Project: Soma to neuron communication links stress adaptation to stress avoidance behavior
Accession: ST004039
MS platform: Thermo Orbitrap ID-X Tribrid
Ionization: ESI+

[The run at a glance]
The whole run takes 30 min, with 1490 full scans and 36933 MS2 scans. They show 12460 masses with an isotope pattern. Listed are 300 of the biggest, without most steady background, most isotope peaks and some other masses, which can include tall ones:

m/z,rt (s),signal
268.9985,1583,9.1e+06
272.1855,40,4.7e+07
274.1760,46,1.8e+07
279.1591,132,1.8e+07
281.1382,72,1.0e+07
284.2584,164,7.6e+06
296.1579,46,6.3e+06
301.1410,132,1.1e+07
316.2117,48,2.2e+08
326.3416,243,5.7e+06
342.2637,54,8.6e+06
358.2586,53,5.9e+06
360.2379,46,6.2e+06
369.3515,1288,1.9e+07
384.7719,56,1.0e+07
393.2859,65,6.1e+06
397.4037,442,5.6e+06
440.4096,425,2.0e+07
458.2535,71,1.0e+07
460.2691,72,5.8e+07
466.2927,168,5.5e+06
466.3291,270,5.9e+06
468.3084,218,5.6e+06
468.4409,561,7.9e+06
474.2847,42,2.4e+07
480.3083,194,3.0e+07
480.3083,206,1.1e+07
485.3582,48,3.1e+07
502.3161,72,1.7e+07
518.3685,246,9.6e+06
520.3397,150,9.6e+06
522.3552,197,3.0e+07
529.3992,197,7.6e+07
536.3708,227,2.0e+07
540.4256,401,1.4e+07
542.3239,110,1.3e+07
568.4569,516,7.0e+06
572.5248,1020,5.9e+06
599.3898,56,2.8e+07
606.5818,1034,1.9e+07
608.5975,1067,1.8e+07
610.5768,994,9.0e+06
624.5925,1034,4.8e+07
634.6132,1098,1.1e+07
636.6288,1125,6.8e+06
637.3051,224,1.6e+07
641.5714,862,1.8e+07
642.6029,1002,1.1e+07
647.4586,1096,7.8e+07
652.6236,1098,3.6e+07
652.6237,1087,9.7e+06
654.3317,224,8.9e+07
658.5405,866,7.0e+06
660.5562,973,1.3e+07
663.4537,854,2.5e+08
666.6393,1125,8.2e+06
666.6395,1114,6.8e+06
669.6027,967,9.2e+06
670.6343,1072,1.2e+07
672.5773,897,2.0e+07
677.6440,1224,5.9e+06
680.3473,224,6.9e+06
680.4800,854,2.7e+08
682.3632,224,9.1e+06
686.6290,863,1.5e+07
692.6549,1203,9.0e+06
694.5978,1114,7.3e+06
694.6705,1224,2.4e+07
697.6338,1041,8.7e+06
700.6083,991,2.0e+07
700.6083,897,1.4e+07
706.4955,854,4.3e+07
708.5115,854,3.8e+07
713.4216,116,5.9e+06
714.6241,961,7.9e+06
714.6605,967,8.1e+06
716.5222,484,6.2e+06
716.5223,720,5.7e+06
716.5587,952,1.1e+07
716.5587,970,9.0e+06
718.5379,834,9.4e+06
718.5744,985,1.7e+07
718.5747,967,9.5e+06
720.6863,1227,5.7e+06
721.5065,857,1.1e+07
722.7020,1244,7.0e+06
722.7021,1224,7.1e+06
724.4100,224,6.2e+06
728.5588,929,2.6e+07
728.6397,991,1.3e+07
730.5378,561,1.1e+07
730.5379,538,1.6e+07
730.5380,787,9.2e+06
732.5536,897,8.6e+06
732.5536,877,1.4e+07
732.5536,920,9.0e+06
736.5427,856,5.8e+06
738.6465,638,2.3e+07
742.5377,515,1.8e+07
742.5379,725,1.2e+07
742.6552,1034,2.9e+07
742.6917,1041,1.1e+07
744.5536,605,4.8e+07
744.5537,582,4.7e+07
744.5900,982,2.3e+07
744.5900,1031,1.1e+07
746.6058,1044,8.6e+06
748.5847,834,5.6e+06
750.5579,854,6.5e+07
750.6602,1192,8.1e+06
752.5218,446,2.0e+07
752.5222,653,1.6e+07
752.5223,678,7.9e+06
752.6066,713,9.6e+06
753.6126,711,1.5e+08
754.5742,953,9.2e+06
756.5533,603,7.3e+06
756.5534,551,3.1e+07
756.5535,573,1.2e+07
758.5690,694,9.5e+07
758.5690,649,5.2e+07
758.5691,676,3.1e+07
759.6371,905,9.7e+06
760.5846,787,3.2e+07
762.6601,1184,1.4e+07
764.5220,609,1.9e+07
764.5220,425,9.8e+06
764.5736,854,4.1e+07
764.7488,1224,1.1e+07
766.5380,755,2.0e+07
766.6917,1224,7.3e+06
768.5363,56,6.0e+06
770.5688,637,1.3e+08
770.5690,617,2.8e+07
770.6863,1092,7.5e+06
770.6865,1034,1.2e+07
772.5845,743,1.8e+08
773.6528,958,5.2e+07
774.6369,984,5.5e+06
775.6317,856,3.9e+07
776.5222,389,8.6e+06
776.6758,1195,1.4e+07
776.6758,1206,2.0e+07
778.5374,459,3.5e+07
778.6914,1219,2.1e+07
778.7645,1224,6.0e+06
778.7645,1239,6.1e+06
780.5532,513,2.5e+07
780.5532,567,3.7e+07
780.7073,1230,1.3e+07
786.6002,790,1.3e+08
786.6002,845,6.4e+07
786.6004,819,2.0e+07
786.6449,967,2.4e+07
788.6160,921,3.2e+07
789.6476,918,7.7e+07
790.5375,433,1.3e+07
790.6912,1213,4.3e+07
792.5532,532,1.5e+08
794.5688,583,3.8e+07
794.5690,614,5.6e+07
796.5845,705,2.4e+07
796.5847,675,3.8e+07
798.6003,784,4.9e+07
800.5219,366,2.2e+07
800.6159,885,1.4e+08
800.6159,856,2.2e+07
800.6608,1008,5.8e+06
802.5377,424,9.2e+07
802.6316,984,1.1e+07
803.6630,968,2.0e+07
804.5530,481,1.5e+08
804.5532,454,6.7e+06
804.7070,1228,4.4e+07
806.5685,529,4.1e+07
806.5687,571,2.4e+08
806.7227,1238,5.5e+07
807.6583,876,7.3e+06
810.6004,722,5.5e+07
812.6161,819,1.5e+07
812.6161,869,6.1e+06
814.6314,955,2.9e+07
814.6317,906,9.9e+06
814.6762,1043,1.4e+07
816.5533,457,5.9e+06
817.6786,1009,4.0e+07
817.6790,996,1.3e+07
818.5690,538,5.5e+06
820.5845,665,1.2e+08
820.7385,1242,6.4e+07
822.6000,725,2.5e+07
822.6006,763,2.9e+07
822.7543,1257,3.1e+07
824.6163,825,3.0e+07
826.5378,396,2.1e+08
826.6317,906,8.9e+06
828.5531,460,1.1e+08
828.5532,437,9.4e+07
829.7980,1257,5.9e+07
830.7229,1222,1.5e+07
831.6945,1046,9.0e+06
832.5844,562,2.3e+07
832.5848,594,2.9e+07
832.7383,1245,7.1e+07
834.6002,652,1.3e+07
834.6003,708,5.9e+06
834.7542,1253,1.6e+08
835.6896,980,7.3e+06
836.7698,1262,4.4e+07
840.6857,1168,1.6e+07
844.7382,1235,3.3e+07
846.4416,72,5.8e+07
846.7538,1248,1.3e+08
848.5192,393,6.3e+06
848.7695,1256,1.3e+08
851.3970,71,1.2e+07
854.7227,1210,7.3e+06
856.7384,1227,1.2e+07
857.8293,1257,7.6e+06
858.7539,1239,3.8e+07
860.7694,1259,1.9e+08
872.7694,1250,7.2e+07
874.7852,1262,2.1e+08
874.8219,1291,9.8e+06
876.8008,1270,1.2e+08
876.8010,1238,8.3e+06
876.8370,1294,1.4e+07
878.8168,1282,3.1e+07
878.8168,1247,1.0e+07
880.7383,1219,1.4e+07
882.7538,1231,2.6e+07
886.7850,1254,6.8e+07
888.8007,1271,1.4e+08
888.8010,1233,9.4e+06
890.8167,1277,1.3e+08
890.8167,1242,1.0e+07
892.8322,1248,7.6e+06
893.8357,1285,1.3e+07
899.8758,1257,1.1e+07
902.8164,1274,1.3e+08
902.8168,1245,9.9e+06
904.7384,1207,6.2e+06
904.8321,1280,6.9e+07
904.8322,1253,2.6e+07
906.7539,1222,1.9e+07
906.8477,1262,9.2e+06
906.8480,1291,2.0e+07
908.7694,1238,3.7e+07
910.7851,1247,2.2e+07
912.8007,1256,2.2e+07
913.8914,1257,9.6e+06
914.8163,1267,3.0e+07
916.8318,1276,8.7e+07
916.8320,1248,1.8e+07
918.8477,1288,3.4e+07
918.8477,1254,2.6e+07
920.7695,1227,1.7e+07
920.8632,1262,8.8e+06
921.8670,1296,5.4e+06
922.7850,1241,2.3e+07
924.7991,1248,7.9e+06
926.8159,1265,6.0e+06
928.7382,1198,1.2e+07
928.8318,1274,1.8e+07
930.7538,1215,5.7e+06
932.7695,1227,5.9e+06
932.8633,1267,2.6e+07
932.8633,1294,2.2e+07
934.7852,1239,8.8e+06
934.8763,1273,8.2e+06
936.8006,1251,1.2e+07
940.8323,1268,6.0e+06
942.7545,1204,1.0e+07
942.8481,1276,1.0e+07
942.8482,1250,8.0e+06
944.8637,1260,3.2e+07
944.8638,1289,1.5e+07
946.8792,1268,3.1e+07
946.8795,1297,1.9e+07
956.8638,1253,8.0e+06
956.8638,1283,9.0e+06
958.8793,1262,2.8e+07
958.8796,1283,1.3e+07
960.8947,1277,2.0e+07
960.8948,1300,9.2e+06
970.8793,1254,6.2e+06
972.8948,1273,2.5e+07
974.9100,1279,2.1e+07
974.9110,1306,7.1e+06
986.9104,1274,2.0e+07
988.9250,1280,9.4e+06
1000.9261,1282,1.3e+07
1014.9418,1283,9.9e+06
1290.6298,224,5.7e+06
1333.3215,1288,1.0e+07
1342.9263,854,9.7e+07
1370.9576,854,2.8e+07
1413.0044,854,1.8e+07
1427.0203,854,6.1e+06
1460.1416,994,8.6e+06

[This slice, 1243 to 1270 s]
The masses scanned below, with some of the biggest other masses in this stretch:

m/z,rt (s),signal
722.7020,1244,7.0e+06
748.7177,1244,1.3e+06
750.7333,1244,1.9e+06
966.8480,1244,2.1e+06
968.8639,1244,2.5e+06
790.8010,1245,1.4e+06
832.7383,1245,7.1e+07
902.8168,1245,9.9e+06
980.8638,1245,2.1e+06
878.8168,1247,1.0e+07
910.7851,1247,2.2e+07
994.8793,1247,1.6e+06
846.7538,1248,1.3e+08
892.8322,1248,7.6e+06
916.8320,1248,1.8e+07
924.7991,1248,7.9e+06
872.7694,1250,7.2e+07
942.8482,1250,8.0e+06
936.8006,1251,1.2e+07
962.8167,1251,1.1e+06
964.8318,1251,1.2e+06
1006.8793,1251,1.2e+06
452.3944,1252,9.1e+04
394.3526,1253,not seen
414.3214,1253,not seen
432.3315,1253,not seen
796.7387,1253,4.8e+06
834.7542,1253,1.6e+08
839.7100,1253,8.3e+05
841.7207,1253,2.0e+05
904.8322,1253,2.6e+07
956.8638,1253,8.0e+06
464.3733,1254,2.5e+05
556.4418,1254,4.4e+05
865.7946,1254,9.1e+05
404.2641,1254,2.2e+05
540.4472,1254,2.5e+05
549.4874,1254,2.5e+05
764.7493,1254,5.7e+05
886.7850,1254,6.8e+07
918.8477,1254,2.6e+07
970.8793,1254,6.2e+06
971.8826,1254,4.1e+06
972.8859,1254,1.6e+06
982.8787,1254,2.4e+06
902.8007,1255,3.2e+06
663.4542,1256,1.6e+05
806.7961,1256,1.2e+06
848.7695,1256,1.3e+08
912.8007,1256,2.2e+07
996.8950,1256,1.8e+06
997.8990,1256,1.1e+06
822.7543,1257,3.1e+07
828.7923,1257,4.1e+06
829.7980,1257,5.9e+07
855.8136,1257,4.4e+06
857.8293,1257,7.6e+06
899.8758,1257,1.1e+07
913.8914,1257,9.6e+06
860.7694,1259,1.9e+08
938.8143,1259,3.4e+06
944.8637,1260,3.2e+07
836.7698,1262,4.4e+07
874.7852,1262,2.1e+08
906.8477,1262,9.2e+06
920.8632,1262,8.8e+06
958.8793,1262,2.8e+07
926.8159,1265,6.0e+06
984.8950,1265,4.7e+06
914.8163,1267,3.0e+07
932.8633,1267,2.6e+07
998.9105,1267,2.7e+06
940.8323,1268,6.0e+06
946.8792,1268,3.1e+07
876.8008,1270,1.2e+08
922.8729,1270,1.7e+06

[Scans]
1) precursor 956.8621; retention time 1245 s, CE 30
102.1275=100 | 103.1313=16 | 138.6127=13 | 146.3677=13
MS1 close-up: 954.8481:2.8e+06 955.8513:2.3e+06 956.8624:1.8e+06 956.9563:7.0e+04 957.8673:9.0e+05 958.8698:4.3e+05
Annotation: Best ion formula, uncertain: C61H114NO6+. This scan alone may not settle the call.

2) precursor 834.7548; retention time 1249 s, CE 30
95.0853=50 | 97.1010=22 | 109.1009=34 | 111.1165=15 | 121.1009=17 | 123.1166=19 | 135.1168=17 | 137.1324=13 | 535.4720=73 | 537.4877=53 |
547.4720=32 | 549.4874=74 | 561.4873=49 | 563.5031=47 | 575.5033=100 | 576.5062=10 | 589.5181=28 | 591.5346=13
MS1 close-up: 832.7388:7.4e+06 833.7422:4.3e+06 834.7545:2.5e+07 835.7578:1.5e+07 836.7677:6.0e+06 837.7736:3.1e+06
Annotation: Level 3: TG 49:2 | C52H96O6 | [M+NH4]+.
Assigned peaks:
  95.0853 C7H11+
  97.1010 C7H13+
  109.1009 C8H13+
  111.1165 C8H15+
  121.1009 C9H13+
  123.1166 C9H15+
  135.1168 C10H15+
  137.1324 C10H17+
  535.4720 C34H63O4+
  537.4877 C34H65O4+
  547.4720 C35H63O4+
  549.4874 C35H65O4+
  561.4873 C36H65O4+
  563.5031 C36H67O4+
  575.5033 C37H67O4+
  589.5181 C38H69O4+
  591.5346 C38H71O4+

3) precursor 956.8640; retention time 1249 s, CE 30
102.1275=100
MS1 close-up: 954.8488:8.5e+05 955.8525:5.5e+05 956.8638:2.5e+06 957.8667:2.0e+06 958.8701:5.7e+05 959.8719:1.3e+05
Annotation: Best ion formula, uncertain: C61H114NO6+.

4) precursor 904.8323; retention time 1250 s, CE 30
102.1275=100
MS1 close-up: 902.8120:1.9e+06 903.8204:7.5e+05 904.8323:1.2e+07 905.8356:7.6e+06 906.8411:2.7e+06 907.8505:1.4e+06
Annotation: Ion formula C57H110NO6+; adduct and structure open.

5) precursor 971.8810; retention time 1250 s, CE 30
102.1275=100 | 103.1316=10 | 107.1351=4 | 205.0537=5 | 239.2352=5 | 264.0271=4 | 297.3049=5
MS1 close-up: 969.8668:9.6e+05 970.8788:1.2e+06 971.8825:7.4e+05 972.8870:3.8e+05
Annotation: Best ion formula, uncertain: C62H116NO6+. What was isolated is the M+1 isotope of that ion.

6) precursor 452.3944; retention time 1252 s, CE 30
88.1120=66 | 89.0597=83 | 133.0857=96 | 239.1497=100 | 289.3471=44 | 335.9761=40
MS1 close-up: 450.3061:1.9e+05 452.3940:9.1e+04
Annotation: Best ion formula, uncertain: C24H54NO6+.

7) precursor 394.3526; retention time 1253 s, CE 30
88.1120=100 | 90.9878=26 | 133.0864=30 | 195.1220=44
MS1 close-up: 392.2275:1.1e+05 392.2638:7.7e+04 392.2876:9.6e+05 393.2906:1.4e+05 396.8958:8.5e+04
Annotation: Best ion formula, uncertain: C21H48NO5+.
Assigned peaks:
  195.1220 C8H19O5+

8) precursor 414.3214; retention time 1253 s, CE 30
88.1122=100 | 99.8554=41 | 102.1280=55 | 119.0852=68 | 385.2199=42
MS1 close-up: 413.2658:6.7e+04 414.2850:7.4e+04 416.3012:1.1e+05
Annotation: Ion formula C23H44NO5+; adduct and structure open.
Assigned peaks:
  88.1122 C5H14N+
  102.1280 C6H16N+
  119.0852 C9H11+

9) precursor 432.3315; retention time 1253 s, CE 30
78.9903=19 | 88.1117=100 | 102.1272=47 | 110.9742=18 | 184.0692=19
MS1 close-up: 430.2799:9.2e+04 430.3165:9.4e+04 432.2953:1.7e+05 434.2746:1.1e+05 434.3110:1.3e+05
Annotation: Best ion formula, uncertain: C23H46NO6+. This ion alone may not settle the call.
Assigned peaks:
  88.1117 C5H14N+
  102.1272 C6H16N+

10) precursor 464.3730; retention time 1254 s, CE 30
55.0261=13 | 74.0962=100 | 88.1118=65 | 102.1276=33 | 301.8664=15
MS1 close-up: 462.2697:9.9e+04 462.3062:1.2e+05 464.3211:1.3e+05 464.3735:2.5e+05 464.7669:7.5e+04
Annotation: Best ion formula, uncertain: C28H50NO4+.
Assigned peaks:
  74.0962 C4H12N+
  88.1118 C5H14N+
  102.1276 C6H16N+

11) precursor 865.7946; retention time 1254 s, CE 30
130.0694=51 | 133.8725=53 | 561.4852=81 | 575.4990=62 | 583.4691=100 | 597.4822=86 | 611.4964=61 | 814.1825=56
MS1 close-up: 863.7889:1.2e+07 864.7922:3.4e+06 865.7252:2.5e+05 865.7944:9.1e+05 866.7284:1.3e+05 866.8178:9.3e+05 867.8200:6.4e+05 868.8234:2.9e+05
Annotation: Ion formula C53H105N2O6+; adduct and structure open. This ion alone may not settle the call.

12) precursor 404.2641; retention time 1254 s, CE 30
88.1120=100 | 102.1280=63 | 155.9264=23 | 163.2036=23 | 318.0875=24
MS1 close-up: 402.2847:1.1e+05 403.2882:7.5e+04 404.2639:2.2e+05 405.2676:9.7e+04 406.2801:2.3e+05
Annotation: Best ion formula, uncertain: C20H38NO7+. This scan alone may not settle the call.
Assigned peaks:
  88.1120 C5H14N+
  102.1280 C6H16N+

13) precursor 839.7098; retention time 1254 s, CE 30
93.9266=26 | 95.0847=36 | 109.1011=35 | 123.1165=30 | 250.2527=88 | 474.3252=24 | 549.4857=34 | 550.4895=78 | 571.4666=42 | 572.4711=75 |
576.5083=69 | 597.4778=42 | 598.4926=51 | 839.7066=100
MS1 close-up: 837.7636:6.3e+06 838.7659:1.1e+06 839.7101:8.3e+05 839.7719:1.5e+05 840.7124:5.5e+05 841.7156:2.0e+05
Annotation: Elutes with scan 2, and together they fit one molecule, C52H96O6, as [M+NH4]+ there and [M+Na]+ here. The ion is then C52H96NaO6+.

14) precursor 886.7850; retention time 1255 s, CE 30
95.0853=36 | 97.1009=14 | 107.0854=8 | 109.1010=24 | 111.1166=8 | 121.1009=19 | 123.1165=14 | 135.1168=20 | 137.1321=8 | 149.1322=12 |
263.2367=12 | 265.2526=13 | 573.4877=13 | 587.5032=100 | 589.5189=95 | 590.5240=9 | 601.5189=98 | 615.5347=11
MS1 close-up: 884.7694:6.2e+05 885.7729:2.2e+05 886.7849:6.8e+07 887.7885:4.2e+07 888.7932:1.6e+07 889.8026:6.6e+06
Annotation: [M+NH4]+ of TG 53:4, C56H100O6 (rule-based lipid annotation).
Assigned peaks:
  95.0853 C7H11+
  97.1009 C7H13+
  107.0854 C8H11+
  109.1010 C8H13+
  111.1166 C8H15+
  121.1009 C9H13+
  123.1165 C9H15+
  135.1168 C10H15+
  137.1321 C10H17+
  149.1322 C11H17+
  263.2367 C18H31O+
  265.2526 C18H33O+
  573.4877 C37H65O4+
  587.5032 C38H67O4+
  589.5189 C38H69O4+
  601.5189 C39H69O4+
  615.5347 C40H71O4+

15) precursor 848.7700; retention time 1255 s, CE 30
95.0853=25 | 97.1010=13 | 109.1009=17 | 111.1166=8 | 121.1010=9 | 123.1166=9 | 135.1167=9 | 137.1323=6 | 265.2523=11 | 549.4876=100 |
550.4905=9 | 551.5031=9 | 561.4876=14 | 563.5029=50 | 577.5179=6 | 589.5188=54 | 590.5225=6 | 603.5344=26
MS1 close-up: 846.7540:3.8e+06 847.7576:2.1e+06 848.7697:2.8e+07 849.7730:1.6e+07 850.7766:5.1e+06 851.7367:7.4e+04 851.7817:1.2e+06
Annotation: Level 3: TG 50:2 | C53H98O6 | [M+NH4]+.
Assigned peaks:
  95.0853 C7H11+
  97.1010 C7H13+
  109.1009 C8H13+
  111.1166 C8H15+
  121.1010 C9H13+
  123.1166 C9H15+
  135.1167 C10H15+
  137.1323 C10H17+
  265.2523 C18H33O+
  549.4876 C35H65O4+
  551.5031 C35H67O4+
  561.4876 C36H65O4+
  563.5029 C36H67O4+
  577.5179 C37H69O4+
  589.5188 C38H69O4+
  603.5344 C39H71O4+

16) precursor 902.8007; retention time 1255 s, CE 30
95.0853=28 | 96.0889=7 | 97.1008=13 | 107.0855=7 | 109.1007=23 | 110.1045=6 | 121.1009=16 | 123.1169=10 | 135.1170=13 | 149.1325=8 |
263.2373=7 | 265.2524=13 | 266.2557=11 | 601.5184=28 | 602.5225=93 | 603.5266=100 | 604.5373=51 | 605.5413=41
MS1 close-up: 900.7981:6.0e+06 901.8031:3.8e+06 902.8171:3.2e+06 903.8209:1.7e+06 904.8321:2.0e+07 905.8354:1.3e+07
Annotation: Fragments with one fitting formula: 149.1325 C11H17+, 135.1170 C10H15+, 123.1169 C9H15+, 121.1009 C9H13+, 109.1007 C8H13+, 107.0855 C8H11+, 97.1008 C7H13+, 95.0853 C7H11+. Formula: undetermined. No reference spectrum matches.

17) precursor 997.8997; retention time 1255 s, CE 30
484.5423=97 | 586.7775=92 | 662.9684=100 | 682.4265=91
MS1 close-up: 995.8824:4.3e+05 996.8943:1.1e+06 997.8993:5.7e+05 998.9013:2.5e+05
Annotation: Best ion formula, uncertain: C64H118NO6+. What was isolated is the M+1 isotope of that ion.

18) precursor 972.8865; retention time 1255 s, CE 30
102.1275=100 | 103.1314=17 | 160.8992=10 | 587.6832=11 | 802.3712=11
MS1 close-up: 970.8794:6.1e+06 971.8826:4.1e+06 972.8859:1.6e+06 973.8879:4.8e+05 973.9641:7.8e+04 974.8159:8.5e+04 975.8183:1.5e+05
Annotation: Best ion formula, uncertain: C62H116NO6+. What was isolated is the M+2 isotope of that ion.

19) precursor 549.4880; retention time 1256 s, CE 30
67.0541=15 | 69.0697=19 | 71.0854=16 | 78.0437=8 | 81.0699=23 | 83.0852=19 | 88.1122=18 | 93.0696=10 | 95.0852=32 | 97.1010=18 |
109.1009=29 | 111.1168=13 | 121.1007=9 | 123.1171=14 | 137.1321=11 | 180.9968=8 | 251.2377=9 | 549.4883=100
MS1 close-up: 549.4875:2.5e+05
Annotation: Comes out with scan 2, whose fragments include this mass, so it may be a piece broken off in the ion source. Going by this scan only: Ion formula C35H65O4+; adduct and structure open.
Assigned peaks:
  67.0541 C5H7+
  69.0697 C5H9+
  71.0854 C5H11+
  81.0699 C6H9+
  83.0852 C6H11+
  93.0696 C7H9+
  95.0852 C7H11+
  97.1010 C7H13+
  109.1009 C8H13+
  111.1168 C8H15+
  121.1007 C9H13+
  123.1171 C9H15+
  137.1321 C10H17+
  549.4883 C35H65O4+ (precursor)

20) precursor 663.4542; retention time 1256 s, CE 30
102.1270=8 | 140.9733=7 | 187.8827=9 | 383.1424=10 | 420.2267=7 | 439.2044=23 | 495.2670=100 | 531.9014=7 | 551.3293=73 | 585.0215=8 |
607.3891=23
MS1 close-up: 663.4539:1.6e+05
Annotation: Likely Tris(2,4-di-tert-butylphenyl)phosphate, CC(C)(C)c1ccc(OP(=O)(Oc2ccc(C(C)(C)C)cc2C(C)(C)C)Oc2ccc(C(C)(C)C)cc2C(C)(C)C)c(C(C)(C)C)c1 (C42H63O4P, [M+H]+).

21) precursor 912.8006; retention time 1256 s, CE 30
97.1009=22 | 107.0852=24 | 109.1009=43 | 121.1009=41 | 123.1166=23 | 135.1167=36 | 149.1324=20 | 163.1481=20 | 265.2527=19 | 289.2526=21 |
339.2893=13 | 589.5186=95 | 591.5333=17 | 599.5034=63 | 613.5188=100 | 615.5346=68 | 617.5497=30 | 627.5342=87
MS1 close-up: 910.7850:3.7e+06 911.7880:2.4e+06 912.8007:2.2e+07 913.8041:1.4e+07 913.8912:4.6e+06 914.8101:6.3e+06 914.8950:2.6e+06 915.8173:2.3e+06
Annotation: Ion formula C58H106NO6+; adduct and structure open. Likely class: Glycerolipids.
Assigned peaks:
  97.1009 C7H13+
  107.0852 C8H11+
  109.1009 C8H13+
  121.1009 C9H13+
  123.1166 C9H15+
  135.1167 C10H15+
  149.1324 C11H17+
  163.1481 C12H19+
  265.2527 C18H33O+
  289.2526 C20H33O+
  339.2893 C21H39O3+
  589.5186 C38H69O4+
  591.5333 C38H71O4+
  599.5034 C39H67O4+
  613.5188 C40H69O4+
  615.5346 C40H71O4+
  617.5497 C40H73O4+
  627.5342 C41H71O4+

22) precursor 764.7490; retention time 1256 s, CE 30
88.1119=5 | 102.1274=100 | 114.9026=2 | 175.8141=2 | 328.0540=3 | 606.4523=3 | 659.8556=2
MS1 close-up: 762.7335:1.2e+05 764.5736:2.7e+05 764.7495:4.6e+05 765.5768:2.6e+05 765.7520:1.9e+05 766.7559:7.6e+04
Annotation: Best ion formula, uncertain: C49H98NO4+.

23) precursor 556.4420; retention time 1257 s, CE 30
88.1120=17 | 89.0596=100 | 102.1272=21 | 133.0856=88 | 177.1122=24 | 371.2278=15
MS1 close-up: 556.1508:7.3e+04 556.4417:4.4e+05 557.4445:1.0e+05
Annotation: Ion formula C28H62NO9+; adduct and structure open.
Assigned peaks:
  89.0596 C4H9O2+
  133.0856 C6H13O3+
  177.1122 C8H17O4+
  371.2278 C16H35O9+

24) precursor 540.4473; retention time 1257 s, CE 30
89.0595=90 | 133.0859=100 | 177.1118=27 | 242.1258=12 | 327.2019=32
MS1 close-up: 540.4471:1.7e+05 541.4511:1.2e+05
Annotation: Fragments with one fitting formula: 133.0859 C6H13O3+, 89.0595 C4H9O2+. Possible markers: 133.0859 (polyethylene glycol unit), 89.0595 (polyethylene glycol unit). Formula: undetermined. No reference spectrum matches.

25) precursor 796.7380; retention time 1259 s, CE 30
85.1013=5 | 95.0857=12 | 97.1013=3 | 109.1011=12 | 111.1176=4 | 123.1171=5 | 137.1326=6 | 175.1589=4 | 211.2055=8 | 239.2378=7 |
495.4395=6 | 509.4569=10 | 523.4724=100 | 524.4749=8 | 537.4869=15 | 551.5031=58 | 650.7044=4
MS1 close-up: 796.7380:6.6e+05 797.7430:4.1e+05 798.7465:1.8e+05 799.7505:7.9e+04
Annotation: triacylglycerol; TG 46:0; C49H94O6; [M+NH4]+.
Assigned peaks:
  85.1013 C6H13+
  95.0857 C7H11+
  109.1011 C8H13+
  111.1176 C8H15+
  123.1171 C9H15+
  137.1326 C10H17+
  211.2055 C14H27O+
  495.4395 C31H59O4+
  509.4569 C32H61O4+
  523.4724 C33H63O4+
  537.4869 C34H65O4+
  551.5031 C35H67O4+

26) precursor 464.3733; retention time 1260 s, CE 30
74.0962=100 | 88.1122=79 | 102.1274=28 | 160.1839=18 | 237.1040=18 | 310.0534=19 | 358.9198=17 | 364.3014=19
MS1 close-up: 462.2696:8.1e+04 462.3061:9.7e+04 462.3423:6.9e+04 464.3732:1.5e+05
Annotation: Ion formula C28H50NO4+; adduct and structure open.
Assigned peaks:
  74.0962 C4H12N+
  88.1122 C5H14N+
  102.1274 C6H16N+

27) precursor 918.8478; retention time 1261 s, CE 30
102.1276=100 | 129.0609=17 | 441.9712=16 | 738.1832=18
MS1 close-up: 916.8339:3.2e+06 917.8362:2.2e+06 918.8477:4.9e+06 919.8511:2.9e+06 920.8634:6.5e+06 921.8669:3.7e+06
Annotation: Ion formula C58H112NO6+; adduct and structure open.

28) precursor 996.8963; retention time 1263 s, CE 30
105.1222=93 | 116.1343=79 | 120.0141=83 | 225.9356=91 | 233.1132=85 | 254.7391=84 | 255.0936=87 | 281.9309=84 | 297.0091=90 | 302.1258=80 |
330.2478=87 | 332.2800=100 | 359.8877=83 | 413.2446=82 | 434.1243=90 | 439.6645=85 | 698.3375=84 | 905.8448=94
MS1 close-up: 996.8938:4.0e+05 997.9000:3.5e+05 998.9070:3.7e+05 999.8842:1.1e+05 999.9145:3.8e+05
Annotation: Best ion formula, uncertain: C64H118NO6+. Much of the strong signal is not assigned to this ion.

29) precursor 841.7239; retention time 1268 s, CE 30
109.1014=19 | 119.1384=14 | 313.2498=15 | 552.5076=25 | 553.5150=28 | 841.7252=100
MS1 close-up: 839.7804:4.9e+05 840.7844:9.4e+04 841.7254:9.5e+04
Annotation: Best ion formula, uncertain: C52H98NaO6+. This ion alone may not settle the call.

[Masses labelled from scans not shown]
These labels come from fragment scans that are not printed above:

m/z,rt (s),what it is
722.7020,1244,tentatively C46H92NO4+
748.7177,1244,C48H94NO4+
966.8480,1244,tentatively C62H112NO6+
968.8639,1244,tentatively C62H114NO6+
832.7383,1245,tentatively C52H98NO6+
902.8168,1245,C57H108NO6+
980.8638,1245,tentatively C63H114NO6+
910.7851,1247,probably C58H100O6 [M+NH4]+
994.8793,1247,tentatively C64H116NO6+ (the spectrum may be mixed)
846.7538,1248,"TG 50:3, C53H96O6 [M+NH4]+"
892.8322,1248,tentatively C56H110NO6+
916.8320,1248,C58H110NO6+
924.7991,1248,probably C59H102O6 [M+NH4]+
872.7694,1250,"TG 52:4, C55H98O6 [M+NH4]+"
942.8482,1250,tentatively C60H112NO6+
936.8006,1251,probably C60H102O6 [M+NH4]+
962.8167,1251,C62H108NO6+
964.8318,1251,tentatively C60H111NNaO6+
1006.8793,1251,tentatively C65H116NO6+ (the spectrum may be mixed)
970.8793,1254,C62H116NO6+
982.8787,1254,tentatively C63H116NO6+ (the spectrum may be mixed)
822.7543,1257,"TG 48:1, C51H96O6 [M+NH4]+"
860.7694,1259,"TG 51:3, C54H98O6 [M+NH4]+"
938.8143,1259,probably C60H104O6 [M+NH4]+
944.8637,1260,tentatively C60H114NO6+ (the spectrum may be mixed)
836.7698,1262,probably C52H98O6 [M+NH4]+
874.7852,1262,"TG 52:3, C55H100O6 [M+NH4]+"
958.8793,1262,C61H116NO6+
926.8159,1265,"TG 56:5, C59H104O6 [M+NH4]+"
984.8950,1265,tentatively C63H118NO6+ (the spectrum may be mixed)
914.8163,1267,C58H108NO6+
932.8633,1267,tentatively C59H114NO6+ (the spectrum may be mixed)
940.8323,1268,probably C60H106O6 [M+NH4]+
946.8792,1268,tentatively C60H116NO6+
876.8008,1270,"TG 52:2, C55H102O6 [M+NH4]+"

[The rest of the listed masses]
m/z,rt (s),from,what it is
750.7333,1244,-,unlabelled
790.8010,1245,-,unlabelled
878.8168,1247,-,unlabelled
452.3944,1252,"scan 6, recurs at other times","tentatively C24H54NO6+ (perhaps background, or a peak's tail)"
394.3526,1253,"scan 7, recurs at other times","tentatively C21H48NO5+ (not in the survey scan, so doubtful) (perhaps background, or a peak's tail)"
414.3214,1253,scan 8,"C23H44NO5+ (not in the survey scan, so doubtful)"
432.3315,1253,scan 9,"tentatively C23H46NO6+ (not in the survey scan, so doubtful)"
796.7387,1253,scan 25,"TG 46:0, C49H94O6 [M+NH4]+"
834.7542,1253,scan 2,"TG 49:2, C52H96O6 [M+NH4]+"
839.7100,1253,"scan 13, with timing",probably [M+Na]+ of the molecule that gives 834.7542 (TG 49:2)
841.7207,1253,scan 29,tentatively C52H98NaO6+
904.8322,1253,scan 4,C57H110NO6+
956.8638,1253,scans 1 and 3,tentatively C61H114NO6+
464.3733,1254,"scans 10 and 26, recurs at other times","tentatively C28H50NO4+ (perhaps background, or a peak's tail)"
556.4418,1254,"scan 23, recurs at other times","C28H62NO9+ (perhaps background, or a peak's tail)"
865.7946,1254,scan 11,probably C53H105N2O6+
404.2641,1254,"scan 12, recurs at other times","tentatively C20H38NO7+ (perhaps background, or a peak's tail)"
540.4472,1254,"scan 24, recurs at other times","unlabelled (perhaps background, or a peak's tail)"
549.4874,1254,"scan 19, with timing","C35H65O4+, probably an in-source fragment of the molecule that gives 834.7542 (TG 49:2)"
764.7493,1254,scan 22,tentatively C49H98NO4+
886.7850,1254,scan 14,"TG 53:4, C56H100O6 [M+NH4]+"
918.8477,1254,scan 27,C58H112NO6+
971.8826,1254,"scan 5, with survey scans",probably an isotope peak of 970.8793
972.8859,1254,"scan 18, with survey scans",probably an isotope peak of 970.8793
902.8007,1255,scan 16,unlabelled
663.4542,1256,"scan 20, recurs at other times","likely Tris(2,4-di-tert-butylphenyl)phosphate, C42H63O4P [M+H]+, usually a lab contaminant (perhaps background, or a peak's tail)"
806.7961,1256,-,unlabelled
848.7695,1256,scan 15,"TG 50:2, C53H98O6 [M+NH4]+"
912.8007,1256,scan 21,C58H106NO6+
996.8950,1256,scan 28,tentatively C64H118NO6+ (the spectrum may be mixed)
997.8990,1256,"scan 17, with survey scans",probably an isotope peak of 996.8950
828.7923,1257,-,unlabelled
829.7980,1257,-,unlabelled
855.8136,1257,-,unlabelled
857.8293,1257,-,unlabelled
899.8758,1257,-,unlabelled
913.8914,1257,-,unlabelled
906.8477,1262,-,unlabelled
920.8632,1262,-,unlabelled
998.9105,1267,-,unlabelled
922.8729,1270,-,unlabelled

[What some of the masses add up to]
- At 1253 s, 3 masses probably come from one molecule, TG 49:2 (C52H96O6): 834.7542 [M+NH4]+, 839.7100 [M+Na]+ and 549.4874 fragment.